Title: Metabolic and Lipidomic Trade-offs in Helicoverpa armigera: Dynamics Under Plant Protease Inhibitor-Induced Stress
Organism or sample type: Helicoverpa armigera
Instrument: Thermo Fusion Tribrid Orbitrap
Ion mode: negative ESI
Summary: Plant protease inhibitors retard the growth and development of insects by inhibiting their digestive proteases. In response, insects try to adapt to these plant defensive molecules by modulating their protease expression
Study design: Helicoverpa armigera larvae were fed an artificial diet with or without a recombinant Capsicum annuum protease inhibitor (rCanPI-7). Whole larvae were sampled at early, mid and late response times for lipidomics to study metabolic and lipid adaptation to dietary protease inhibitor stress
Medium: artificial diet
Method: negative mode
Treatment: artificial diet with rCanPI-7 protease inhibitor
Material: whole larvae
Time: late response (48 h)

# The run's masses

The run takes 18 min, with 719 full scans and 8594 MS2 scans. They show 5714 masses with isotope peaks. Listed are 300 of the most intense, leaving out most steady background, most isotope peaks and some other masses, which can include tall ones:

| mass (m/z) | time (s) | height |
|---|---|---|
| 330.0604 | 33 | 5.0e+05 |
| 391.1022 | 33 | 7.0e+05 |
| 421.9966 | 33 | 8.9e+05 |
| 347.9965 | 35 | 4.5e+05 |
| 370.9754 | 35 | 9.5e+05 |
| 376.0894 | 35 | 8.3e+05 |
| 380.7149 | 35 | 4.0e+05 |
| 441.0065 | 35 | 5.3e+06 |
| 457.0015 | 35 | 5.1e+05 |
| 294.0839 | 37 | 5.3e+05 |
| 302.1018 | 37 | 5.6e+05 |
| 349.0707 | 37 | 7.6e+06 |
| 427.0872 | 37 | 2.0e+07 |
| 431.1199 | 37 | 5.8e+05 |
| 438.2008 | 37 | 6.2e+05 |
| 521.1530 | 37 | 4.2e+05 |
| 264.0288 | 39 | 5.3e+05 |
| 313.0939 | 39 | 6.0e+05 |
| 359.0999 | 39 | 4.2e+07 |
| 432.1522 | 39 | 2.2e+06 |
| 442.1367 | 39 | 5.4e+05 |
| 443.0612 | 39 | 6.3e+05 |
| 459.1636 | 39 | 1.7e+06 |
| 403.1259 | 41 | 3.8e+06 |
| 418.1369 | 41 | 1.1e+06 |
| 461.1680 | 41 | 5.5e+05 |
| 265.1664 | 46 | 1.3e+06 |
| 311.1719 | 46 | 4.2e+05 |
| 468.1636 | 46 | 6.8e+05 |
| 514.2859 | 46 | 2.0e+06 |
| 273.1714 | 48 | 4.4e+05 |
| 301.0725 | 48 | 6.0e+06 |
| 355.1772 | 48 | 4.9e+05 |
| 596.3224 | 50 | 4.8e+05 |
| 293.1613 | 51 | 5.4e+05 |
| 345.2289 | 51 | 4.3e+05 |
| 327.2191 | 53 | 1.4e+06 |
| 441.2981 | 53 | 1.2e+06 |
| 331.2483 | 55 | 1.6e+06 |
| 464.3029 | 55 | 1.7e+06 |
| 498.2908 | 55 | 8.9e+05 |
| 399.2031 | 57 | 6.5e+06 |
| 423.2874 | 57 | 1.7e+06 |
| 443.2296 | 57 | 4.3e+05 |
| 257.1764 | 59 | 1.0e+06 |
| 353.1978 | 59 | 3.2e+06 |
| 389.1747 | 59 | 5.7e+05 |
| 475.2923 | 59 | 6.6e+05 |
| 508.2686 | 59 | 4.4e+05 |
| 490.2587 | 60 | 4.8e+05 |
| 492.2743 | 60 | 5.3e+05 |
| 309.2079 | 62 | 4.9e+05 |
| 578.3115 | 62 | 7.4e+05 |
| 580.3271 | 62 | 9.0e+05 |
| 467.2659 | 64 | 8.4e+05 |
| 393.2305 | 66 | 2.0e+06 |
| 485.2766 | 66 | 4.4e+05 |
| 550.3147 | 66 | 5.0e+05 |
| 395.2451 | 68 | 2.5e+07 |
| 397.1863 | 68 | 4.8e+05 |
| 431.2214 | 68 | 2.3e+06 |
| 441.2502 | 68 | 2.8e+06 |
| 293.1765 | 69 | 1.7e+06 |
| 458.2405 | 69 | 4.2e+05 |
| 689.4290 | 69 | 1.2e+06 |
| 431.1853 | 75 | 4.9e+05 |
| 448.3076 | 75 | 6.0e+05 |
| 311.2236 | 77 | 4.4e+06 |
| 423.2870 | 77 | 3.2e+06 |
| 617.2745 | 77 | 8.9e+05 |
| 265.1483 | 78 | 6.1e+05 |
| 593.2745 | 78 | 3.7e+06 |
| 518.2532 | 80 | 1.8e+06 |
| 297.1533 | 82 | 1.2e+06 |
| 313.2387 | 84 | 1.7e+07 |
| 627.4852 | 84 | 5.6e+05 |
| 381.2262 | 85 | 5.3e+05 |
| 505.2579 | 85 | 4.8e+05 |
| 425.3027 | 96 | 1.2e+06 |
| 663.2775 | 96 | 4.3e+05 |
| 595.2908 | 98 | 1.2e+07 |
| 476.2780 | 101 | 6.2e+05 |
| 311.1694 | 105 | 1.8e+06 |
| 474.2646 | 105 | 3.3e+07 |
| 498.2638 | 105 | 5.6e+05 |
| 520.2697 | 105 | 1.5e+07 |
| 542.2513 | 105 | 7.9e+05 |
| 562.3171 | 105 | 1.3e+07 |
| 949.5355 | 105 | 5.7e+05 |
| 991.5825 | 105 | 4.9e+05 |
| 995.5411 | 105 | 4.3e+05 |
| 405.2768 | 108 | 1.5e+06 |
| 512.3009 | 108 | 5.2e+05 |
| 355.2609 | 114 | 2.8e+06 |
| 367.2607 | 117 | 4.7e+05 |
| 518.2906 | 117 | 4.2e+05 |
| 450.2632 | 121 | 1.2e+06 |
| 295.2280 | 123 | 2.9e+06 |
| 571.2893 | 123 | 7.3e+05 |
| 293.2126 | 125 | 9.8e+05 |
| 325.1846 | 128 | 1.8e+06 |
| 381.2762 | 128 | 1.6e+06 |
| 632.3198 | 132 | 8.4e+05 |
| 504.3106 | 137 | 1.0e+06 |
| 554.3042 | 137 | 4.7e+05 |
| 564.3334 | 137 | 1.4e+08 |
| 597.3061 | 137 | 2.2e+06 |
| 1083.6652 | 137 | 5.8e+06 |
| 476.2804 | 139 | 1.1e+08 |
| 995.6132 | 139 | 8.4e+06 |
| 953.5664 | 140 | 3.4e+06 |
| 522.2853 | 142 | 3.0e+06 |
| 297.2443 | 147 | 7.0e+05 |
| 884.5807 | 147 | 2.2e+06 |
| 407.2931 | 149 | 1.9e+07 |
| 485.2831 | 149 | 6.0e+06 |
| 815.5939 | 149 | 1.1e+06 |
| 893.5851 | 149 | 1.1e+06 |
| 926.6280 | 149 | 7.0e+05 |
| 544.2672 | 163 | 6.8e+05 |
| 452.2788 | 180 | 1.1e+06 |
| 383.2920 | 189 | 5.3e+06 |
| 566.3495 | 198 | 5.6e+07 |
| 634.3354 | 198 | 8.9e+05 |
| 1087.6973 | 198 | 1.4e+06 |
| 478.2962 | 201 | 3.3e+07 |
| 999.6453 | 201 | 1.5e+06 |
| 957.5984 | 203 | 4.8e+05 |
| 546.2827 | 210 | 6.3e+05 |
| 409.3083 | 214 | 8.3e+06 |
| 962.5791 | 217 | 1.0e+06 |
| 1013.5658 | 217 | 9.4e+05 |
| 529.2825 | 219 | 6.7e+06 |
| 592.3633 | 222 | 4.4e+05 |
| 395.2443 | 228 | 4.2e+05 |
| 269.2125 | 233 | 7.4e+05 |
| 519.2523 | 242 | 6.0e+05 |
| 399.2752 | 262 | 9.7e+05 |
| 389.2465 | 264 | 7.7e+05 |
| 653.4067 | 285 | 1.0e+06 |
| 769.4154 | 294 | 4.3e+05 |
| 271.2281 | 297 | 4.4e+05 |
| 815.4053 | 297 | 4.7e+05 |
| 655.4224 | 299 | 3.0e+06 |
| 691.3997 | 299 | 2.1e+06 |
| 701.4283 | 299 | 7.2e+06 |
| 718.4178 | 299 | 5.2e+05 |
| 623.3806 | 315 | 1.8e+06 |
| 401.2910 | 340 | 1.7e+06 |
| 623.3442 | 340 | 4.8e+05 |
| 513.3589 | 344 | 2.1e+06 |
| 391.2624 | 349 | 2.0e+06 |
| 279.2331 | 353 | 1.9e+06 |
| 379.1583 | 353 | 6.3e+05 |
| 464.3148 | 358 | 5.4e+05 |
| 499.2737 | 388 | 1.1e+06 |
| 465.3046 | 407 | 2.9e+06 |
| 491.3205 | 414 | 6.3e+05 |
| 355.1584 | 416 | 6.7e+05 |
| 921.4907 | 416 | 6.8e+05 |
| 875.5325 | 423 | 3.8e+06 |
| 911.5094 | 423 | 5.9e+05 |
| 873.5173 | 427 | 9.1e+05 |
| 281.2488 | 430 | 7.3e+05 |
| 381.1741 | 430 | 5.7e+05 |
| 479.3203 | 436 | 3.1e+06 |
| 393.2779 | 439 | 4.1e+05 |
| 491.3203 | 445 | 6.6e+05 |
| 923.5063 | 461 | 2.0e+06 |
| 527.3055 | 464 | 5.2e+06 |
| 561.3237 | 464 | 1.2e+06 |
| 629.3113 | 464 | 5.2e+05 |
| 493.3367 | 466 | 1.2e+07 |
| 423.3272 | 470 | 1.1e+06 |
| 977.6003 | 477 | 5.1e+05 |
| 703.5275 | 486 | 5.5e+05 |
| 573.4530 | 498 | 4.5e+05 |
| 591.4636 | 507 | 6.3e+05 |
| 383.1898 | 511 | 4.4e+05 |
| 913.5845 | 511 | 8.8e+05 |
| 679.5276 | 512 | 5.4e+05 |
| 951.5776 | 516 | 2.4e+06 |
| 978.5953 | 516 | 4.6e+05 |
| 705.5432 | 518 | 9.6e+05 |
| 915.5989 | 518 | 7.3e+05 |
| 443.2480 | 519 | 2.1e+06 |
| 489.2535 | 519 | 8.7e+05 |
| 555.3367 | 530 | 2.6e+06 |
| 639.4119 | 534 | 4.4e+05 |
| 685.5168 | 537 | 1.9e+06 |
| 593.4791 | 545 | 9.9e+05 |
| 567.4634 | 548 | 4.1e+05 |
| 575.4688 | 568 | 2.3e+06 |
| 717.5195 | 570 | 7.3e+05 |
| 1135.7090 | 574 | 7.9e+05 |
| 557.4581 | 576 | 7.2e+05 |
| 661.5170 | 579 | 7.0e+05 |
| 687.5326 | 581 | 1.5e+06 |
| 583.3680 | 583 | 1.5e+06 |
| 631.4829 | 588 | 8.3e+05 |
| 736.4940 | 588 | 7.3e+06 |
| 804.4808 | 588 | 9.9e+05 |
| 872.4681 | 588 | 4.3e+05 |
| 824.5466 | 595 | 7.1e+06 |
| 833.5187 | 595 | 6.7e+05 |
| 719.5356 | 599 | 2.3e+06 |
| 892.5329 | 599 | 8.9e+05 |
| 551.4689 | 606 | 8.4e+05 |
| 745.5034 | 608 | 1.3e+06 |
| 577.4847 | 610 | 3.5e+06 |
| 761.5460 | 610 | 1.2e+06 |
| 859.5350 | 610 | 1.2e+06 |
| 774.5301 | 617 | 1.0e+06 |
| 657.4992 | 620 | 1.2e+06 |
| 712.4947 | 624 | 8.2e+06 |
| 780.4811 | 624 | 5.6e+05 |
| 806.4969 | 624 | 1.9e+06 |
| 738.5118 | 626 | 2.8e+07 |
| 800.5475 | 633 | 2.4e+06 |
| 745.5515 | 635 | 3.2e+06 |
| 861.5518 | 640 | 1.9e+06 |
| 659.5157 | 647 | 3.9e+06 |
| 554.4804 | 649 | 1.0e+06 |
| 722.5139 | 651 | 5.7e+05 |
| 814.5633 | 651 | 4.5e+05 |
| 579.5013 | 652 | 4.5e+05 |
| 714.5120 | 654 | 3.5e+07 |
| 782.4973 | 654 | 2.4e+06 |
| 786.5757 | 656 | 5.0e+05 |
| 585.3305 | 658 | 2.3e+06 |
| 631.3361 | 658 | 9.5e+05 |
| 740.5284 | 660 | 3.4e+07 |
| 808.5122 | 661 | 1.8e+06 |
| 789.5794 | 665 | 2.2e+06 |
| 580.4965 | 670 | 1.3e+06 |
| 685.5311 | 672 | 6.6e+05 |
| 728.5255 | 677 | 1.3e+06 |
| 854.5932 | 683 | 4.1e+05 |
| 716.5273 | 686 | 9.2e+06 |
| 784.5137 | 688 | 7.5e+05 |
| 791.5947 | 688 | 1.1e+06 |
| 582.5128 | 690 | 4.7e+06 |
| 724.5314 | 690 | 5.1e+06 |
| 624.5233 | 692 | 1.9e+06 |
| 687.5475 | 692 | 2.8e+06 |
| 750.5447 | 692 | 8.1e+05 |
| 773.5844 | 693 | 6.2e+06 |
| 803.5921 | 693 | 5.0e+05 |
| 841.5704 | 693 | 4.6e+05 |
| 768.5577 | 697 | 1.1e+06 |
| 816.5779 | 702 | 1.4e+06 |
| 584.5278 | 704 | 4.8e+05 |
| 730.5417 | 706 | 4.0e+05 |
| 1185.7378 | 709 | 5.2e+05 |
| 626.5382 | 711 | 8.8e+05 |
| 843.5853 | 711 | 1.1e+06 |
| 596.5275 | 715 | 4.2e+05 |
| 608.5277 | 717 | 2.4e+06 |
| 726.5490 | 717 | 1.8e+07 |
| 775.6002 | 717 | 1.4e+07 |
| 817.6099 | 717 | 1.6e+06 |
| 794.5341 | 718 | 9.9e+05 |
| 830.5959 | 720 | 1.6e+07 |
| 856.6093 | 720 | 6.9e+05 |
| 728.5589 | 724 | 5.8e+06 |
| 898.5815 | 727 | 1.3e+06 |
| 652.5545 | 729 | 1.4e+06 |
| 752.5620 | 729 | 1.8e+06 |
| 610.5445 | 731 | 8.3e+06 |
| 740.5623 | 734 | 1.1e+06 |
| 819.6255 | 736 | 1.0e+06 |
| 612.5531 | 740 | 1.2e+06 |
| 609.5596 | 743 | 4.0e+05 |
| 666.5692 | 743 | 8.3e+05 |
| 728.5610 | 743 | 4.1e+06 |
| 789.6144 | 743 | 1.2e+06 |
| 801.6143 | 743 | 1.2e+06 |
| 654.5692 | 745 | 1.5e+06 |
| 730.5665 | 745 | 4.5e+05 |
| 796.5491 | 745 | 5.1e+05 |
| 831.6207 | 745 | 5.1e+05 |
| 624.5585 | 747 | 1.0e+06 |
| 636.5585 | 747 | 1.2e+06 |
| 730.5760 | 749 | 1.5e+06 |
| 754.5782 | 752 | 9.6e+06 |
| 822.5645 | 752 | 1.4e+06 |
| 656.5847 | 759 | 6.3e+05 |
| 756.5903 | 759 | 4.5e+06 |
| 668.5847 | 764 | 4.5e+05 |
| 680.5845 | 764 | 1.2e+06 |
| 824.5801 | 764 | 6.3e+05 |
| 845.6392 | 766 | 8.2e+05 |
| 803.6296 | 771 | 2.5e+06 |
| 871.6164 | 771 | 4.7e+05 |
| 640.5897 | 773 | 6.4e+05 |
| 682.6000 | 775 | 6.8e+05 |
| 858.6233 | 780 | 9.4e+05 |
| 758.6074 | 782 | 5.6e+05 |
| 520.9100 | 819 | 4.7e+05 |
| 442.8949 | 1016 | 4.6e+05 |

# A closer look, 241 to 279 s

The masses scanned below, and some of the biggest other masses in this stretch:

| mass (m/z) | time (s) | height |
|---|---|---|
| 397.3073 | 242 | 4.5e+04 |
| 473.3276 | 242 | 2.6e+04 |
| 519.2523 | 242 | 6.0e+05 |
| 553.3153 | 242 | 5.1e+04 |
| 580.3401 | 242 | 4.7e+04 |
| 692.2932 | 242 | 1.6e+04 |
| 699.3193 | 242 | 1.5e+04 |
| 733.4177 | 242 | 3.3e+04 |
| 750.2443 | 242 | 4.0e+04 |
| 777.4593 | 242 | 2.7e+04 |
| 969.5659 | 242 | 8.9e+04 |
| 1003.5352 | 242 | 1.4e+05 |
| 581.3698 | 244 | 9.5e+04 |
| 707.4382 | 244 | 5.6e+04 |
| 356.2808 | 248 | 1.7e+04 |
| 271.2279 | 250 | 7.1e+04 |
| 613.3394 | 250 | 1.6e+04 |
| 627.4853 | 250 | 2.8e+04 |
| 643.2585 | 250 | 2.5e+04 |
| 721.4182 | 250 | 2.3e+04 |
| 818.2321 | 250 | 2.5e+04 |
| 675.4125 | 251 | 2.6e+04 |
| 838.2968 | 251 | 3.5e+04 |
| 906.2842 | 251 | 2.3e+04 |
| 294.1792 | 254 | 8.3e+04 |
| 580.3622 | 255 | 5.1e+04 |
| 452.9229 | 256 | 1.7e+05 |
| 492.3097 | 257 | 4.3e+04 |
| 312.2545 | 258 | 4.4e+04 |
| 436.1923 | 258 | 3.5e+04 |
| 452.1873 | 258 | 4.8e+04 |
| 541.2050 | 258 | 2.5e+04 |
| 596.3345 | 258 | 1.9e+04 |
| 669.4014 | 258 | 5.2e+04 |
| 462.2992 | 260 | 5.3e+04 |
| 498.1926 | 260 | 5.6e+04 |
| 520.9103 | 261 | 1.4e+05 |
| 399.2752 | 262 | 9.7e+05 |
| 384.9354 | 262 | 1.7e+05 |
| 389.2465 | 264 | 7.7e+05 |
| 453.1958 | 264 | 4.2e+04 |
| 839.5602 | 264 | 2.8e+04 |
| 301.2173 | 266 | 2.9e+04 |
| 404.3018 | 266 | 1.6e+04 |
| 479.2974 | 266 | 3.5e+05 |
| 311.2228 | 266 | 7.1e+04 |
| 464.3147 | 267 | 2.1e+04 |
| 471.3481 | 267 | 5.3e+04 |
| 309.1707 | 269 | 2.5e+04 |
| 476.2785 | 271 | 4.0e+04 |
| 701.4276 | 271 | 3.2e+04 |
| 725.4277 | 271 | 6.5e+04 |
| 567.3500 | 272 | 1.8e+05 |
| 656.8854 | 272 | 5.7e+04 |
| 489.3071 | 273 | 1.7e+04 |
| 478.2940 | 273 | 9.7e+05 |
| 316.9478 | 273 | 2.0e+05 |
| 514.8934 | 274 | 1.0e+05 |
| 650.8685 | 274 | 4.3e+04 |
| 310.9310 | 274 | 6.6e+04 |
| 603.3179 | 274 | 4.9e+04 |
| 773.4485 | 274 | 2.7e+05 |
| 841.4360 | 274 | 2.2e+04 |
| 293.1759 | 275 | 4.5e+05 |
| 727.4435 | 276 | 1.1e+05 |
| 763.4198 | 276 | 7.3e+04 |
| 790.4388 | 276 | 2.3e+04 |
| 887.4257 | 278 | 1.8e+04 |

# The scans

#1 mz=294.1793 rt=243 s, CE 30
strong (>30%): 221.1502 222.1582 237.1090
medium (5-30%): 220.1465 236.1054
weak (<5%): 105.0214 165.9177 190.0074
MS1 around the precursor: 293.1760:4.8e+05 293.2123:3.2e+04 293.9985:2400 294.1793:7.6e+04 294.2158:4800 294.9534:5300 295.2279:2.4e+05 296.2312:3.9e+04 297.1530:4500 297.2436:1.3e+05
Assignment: Ion formula C17H25O4-; adduct and structure open. The selected precursor is its M+1 isotope peak.

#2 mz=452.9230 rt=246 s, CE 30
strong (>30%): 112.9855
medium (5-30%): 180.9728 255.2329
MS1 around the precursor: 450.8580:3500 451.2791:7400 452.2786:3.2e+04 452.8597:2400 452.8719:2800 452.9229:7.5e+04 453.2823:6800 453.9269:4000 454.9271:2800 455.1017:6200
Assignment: Reads as inorganic or metal-containing ion. (p = 0.65)

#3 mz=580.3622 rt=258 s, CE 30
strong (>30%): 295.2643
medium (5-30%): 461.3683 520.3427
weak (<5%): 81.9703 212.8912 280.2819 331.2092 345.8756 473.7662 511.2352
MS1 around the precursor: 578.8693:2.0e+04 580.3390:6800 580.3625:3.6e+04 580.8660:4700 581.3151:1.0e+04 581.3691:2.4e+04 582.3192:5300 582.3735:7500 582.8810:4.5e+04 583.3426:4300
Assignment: LPC 19:1, C27H54NO7P, [M+HCOO]-; lysophosphatidylcholine by its class-specific fragments. Double-bond position and branching are not determined.
Annotated peaks:
  295.2643 C19H35O2-
  520.3427 C26H51NO7P- (loss of C2H4O2)

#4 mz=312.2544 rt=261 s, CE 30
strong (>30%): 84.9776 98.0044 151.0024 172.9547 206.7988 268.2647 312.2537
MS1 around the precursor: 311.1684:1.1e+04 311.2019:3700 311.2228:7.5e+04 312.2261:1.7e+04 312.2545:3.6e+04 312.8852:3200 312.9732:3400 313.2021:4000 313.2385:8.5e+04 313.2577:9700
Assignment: [M-H]- of C18H35NO3; a weak lead is N-palmitoylglycine, CCCCCCCCCCCCCCCC(=O)NCC(=O)O or something close to it.

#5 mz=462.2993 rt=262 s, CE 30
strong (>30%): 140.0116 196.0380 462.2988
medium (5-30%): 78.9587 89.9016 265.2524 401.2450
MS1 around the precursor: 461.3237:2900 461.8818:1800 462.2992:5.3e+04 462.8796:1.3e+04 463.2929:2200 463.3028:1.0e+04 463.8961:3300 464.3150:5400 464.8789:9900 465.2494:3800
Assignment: Ion formula C23H45NO6P-; adduct and structure open. (p = 0.99). Class: Glycerophospholipids.
Annotated peaks:
  78.9587 O3P-
  140.0116 C2H7NO4P-
  196.0380 C5H11NO5P-
  265.2524 C18H33O- (loss of C5H12NO5P)
  401.2450 C21H38O5P- (loss of C2H7NO)
  462.2988 C23H45NO6P- (precursor)

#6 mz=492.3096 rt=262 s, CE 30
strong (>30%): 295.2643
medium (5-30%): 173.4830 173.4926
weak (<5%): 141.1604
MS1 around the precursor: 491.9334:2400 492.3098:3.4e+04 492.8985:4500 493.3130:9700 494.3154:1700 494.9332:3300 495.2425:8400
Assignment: Likely the lipid LPE 19:1 (C24H48NO7P, [M-H]-). This scan alone may not settle the call. (p = 0.76).
Annotated peaks:
  295.2643 C19H35O2- (loss of C5H12NO5P)

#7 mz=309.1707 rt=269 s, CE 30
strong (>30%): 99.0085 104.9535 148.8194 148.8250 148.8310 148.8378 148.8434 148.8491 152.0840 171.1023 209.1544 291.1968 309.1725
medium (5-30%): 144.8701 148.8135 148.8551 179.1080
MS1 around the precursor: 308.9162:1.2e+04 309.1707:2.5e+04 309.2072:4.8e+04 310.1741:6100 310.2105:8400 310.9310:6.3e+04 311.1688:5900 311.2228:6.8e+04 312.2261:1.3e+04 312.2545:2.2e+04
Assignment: Tentative composition C17H25O5-. The call may need more than this one scan. Some main peaks are unassigned, so the spectrum may be mixed. The spectrum may be mixed.

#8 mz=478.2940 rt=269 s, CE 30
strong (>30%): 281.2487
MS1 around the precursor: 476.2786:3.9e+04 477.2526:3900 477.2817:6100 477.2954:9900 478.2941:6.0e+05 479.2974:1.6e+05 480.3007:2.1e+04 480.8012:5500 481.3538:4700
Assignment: Tentatively the lipid LPE 18:1 (C23H46NO7P, [M-H]-). (p = 0.56).
Annotated peaks:
  281.2487 C18H33O2- (loss of C5H12NO5P)

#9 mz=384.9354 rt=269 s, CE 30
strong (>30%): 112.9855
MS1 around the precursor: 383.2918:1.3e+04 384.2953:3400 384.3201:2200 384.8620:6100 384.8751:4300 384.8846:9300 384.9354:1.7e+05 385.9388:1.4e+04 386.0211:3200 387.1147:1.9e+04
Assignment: Likely salt cluster ion: C6O6F9Na2-. (p = 0.94)

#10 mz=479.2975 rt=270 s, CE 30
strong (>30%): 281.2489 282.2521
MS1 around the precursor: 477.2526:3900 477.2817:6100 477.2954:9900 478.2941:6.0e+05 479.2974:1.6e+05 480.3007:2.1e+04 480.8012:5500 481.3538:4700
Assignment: Ion formula C23H45NO7P-; adduct and structure open. The selected precursor is its M+1 isotope peak.

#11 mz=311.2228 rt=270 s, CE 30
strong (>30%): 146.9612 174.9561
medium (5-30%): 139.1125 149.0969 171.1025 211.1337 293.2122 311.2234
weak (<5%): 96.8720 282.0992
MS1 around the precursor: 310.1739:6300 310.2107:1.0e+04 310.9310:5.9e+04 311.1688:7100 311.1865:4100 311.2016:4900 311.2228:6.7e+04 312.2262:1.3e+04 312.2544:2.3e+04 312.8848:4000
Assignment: Tentative composition C18H31O4-. Some main peaks are unassigned, so the spectrum may be mixed. The spectrum may be mixed.

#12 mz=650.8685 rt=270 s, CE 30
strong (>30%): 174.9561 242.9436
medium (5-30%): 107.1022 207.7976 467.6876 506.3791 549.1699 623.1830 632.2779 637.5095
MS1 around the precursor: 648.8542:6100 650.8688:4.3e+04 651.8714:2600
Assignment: Reads as inorganic or metal-containing ion. (p = 0.65)

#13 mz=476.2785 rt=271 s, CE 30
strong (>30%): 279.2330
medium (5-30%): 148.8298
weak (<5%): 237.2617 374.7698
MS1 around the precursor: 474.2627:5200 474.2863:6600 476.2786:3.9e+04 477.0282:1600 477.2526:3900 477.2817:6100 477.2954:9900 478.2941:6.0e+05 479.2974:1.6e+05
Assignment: Likely formula C23H44NO7P ([M-H]-, ion C23H43NO7P-). (p = 0.98). Class: Glycerophospholipids.
Annotated peaks:
  279.2330 C18H31O2- (loss of C5H12NO5P)

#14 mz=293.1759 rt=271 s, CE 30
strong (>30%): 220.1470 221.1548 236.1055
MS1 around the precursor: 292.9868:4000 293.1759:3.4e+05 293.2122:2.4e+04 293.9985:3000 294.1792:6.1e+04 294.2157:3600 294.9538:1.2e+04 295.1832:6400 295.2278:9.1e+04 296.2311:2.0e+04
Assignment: Tentative formulas, best first: C17H25O4- 0.89.

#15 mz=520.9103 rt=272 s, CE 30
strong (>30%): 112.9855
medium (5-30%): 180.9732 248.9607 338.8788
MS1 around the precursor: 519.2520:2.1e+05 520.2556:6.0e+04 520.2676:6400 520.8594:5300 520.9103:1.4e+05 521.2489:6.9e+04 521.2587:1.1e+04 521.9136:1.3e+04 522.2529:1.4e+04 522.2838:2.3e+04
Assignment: Reads as inorganic or metal-containing ion. (p = 0.80)

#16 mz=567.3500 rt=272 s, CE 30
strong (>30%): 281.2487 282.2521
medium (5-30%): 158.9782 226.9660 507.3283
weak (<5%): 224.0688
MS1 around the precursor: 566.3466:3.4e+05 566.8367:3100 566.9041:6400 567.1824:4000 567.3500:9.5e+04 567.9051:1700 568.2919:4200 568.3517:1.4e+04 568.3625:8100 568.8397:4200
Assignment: Ion formula C27H53NO9P-; adduct and structure open. The selected precursor is its M+1 isotope peak.

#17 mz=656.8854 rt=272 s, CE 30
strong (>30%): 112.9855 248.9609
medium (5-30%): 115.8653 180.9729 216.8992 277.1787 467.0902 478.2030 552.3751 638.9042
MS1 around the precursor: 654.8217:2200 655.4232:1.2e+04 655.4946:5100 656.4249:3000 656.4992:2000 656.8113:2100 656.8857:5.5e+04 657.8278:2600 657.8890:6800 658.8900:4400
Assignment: Reads as inorganic or metal-containing ion. (p = 0.80)

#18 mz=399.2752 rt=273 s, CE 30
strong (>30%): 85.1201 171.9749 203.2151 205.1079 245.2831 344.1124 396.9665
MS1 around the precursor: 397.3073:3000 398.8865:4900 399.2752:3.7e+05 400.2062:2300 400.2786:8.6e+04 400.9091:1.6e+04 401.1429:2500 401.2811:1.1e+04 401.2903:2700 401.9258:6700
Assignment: Tentative composition C22H39O6-. Some main peaks are unassigned, so the spectrum may be mixed.

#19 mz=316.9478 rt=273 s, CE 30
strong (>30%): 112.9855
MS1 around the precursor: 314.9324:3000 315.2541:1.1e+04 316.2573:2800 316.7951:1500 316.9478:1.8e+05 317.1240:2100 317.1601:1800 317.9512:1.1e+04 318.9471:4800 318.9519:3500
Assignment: Reads as inorganic or metal-containing ion. (p = 0.80)

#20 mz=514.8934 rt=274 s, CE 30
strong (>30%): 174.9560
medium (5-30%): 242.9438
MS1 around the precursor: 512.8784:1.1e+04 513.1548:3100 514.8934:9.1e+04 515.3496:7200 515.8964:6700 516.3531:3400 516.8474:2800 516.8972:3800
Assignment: Reads as inorganic or metal-containing ion. This scan alone may not settle the call. (p = 0.78)

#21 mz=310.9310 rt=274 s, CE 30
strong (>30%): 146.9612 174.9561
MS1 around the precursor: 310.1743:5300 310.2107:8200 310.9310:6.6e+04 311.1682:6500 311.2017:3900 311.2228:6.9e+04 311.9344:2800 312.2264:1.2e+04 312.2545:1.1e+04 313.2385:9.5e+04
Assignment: Reads as inorganic or metal-containing ion. (p = 0.80) The spectrum may be mixed.

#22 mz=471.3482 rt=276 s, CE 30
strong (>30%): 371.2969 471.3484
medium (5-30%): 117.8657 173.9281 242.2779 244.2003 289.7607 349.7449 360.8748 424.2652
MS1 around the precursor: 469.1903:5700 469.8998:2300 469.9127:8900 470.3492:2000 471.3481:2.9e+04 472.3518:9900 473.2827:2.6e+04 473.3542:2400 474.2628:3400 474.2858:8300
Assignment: Tentative composition C30H47O4-. Some main peaks are unassigned, so the spectrum may be mixed.

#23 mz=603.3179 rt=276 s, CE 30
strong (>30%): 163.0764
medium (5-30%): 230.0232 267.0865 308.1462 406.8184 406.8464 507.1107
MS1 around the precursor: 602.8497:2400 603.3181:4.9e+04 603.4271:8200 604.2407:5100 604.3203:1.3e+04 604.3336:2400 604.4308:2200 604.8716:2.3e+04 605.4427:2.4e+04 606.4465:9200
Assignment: Tentative formulas, best first: C33H47O10- 0.19.

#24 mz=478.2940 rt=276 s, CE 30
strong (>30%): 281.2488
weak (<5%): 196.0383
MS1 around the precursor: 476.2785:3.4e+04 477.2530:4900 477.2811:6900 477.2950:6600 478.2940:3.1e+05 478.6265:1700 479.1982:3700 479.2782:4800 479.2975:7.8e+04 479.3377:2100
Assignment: Tentatively the lipid LPE 18:1 (C23H46NO7P, [M-H]-). (p = 0.56).
Annotated peaks:
  196.0383 C5H11NO5P-
  281.2488 C18H33O2- (loss of C5H12NO5P)

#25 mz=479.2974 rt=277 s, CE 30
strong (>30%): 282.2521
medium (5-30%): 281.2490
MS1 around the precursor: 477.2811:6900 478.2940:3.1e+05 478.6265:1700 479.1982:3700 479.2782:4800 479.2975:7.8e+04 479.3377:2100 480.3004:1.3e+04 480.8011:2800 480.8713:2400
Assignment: Ion formula C23H45NO7P-; adduct and structure open. The selected precursor is its M+1 isotope peak.

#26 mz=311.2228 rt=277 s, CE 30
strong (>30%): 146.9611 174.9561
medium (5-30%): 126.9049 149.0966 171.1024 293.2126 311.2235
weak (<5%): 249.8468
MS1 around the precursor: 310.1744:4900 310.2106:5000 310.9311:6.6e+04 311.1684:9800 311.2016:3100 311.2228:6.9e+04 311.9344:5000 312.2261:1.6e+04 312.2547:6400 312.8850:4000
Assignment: Tentative composition C18H31O4-. Some main peaks are unassigned, so the spectrum may be mixed. The spectrum may be mixed.

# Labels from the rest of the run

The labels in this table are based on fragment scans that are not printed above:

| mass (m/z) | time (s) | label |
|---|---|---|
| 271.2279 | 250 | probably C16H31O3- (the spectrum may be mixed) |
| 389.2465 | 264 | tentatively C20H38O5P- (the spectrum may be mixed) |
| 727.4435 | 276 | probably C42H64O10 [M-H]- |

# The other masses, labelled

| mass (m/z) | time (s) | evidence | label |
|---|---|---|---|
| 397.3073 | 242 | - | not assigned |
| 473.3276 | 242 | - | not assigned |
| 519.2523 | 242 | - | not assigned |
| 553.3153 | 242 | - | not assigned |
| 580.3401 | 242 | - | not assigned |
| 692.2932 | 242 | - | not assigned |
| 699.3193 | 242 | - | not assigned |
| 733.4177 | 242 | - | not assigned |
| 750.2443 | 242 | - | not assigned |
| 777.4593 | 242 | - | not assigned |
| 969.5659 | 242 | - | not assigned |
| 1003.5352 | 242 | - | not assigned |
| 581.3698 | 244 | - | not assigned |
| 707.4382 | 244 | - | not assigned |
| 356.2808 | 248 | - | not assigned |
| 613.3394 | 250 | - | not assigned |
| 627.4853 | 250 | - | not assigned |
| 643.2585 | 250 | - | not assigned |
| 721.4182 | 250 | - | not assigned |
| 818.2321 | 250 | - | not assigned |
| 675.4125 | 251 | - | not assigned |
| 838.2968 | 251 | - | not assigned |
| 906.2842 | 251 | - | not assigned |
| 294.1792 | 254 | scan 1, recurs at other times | perhaps an isotope peak of C17H25O4- (perhaps background, or a peak's tail) |
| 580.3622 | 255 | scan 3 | LPC 19:1, C27H54NO7P [M+HCOO]- |
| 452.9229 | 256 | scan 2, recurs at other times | probably an inorganic or metal-containing ion (perhaps background, or a peak's tail) |
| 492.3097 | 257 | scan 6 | likely LPE 19:1, C24H48NO7P [M-H]- |
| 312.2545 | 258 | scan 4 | tentatively N-palmitoylglycine or an isomer, C18H35NO3 [M-H]- |
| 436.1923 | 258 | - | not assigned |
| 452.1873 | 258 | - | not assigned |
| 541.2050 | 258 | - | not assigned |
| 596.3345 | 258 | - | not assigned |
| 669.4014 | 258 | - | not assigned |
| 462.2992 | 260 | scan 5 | C23H45NO6P- |
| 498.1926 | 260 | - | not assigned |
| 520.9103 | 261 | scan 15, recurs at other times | probably an inorganic or metal-containing ion (perhaps background, or a peak's tail) |
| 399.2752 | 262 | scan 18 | tentatively C22H39O6- (the spectrum may be mixed) |
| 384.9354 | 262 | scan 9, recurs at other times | probably a salt cluster ion (perhaps background, or a peak's tail) |
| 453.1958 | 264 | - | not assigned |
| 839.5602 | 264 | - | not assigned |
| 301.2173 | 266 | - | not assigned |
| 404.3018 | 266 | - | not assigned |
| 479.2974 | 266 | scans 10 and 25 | perhaps an isotope peak of C23H45NO7P- |
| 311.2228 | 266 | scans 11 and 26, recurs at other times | tentatively C18H31O4- (the spectrum may be mixed) (perhaps background, or a peak's tail) |
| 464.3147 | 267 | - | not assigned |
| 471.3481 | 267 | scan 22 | tentatively C30H47O4- (the spectrum may be mixed) |
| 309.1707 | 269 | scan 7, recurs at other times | tentatively C17H25O5- (the spectrum may be mixed) (perhaps background, or a peak's tail) |
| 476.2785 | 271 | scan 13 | probably C23H44NO7P [M-H]- |
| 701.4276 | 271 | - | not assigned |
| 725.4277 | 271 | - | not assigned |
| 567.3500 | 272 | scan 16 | perhaps an isotope peak of C27H53NO9P- |
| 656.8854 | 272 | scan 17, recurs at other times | probably an inorganic or metal-containing ion (perhaps background, or a peak's tail) |
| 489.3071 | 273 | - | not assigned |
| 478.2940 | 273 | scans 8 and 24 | tentatively LPE 18:1, C23H46NO7P [M-H]- |
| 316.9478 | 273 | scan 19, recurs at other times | probably an inorganic or metal-containing ion (perhaps background, or a peak's tail) |
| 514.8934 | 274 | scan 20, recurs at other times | probably an inorganic or metal-containing ion (perhaps background, or a peak's tail) |
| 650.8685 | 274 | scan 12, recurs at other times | probably an inorganic or metal-containing ion (perhaps background, or a peak's tail) |
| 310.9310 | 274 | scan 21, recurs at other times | probably an inorganic or metal-containing ion (perhaps background, or a peak's tail) |
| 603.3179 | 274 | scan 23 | not assigned |
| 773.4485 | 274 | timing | probably [M+HCOO]- of the molecule that gives 727.4435 (C42H64O10) |
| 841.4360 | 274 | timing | probably [M+CF3COO]- of the molecule that gives 727.4435 (C42H64O10) |
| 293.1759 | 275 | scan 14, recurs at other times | not assigned (perhaps background, or a peak's tail) |
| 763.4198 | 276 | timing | probably [M+Cl]- of the molecule that gives 727.4435 (C42H64O10) |
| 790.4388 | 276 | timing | probably [M+NO3]- of the molecule that gives 727.4435 (C42H64O10) |
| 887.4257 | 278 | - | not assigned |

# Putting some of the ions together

- At 276 s, 5 masses probably come from one molecule, C42H64O10: 727.4435 [M-H]-, 773.4485 [M+HCOO]-, 763.4198 [M+Cl]-, 790.4388 [M+NO3]- and 841.4360 [M+CF3COO]-.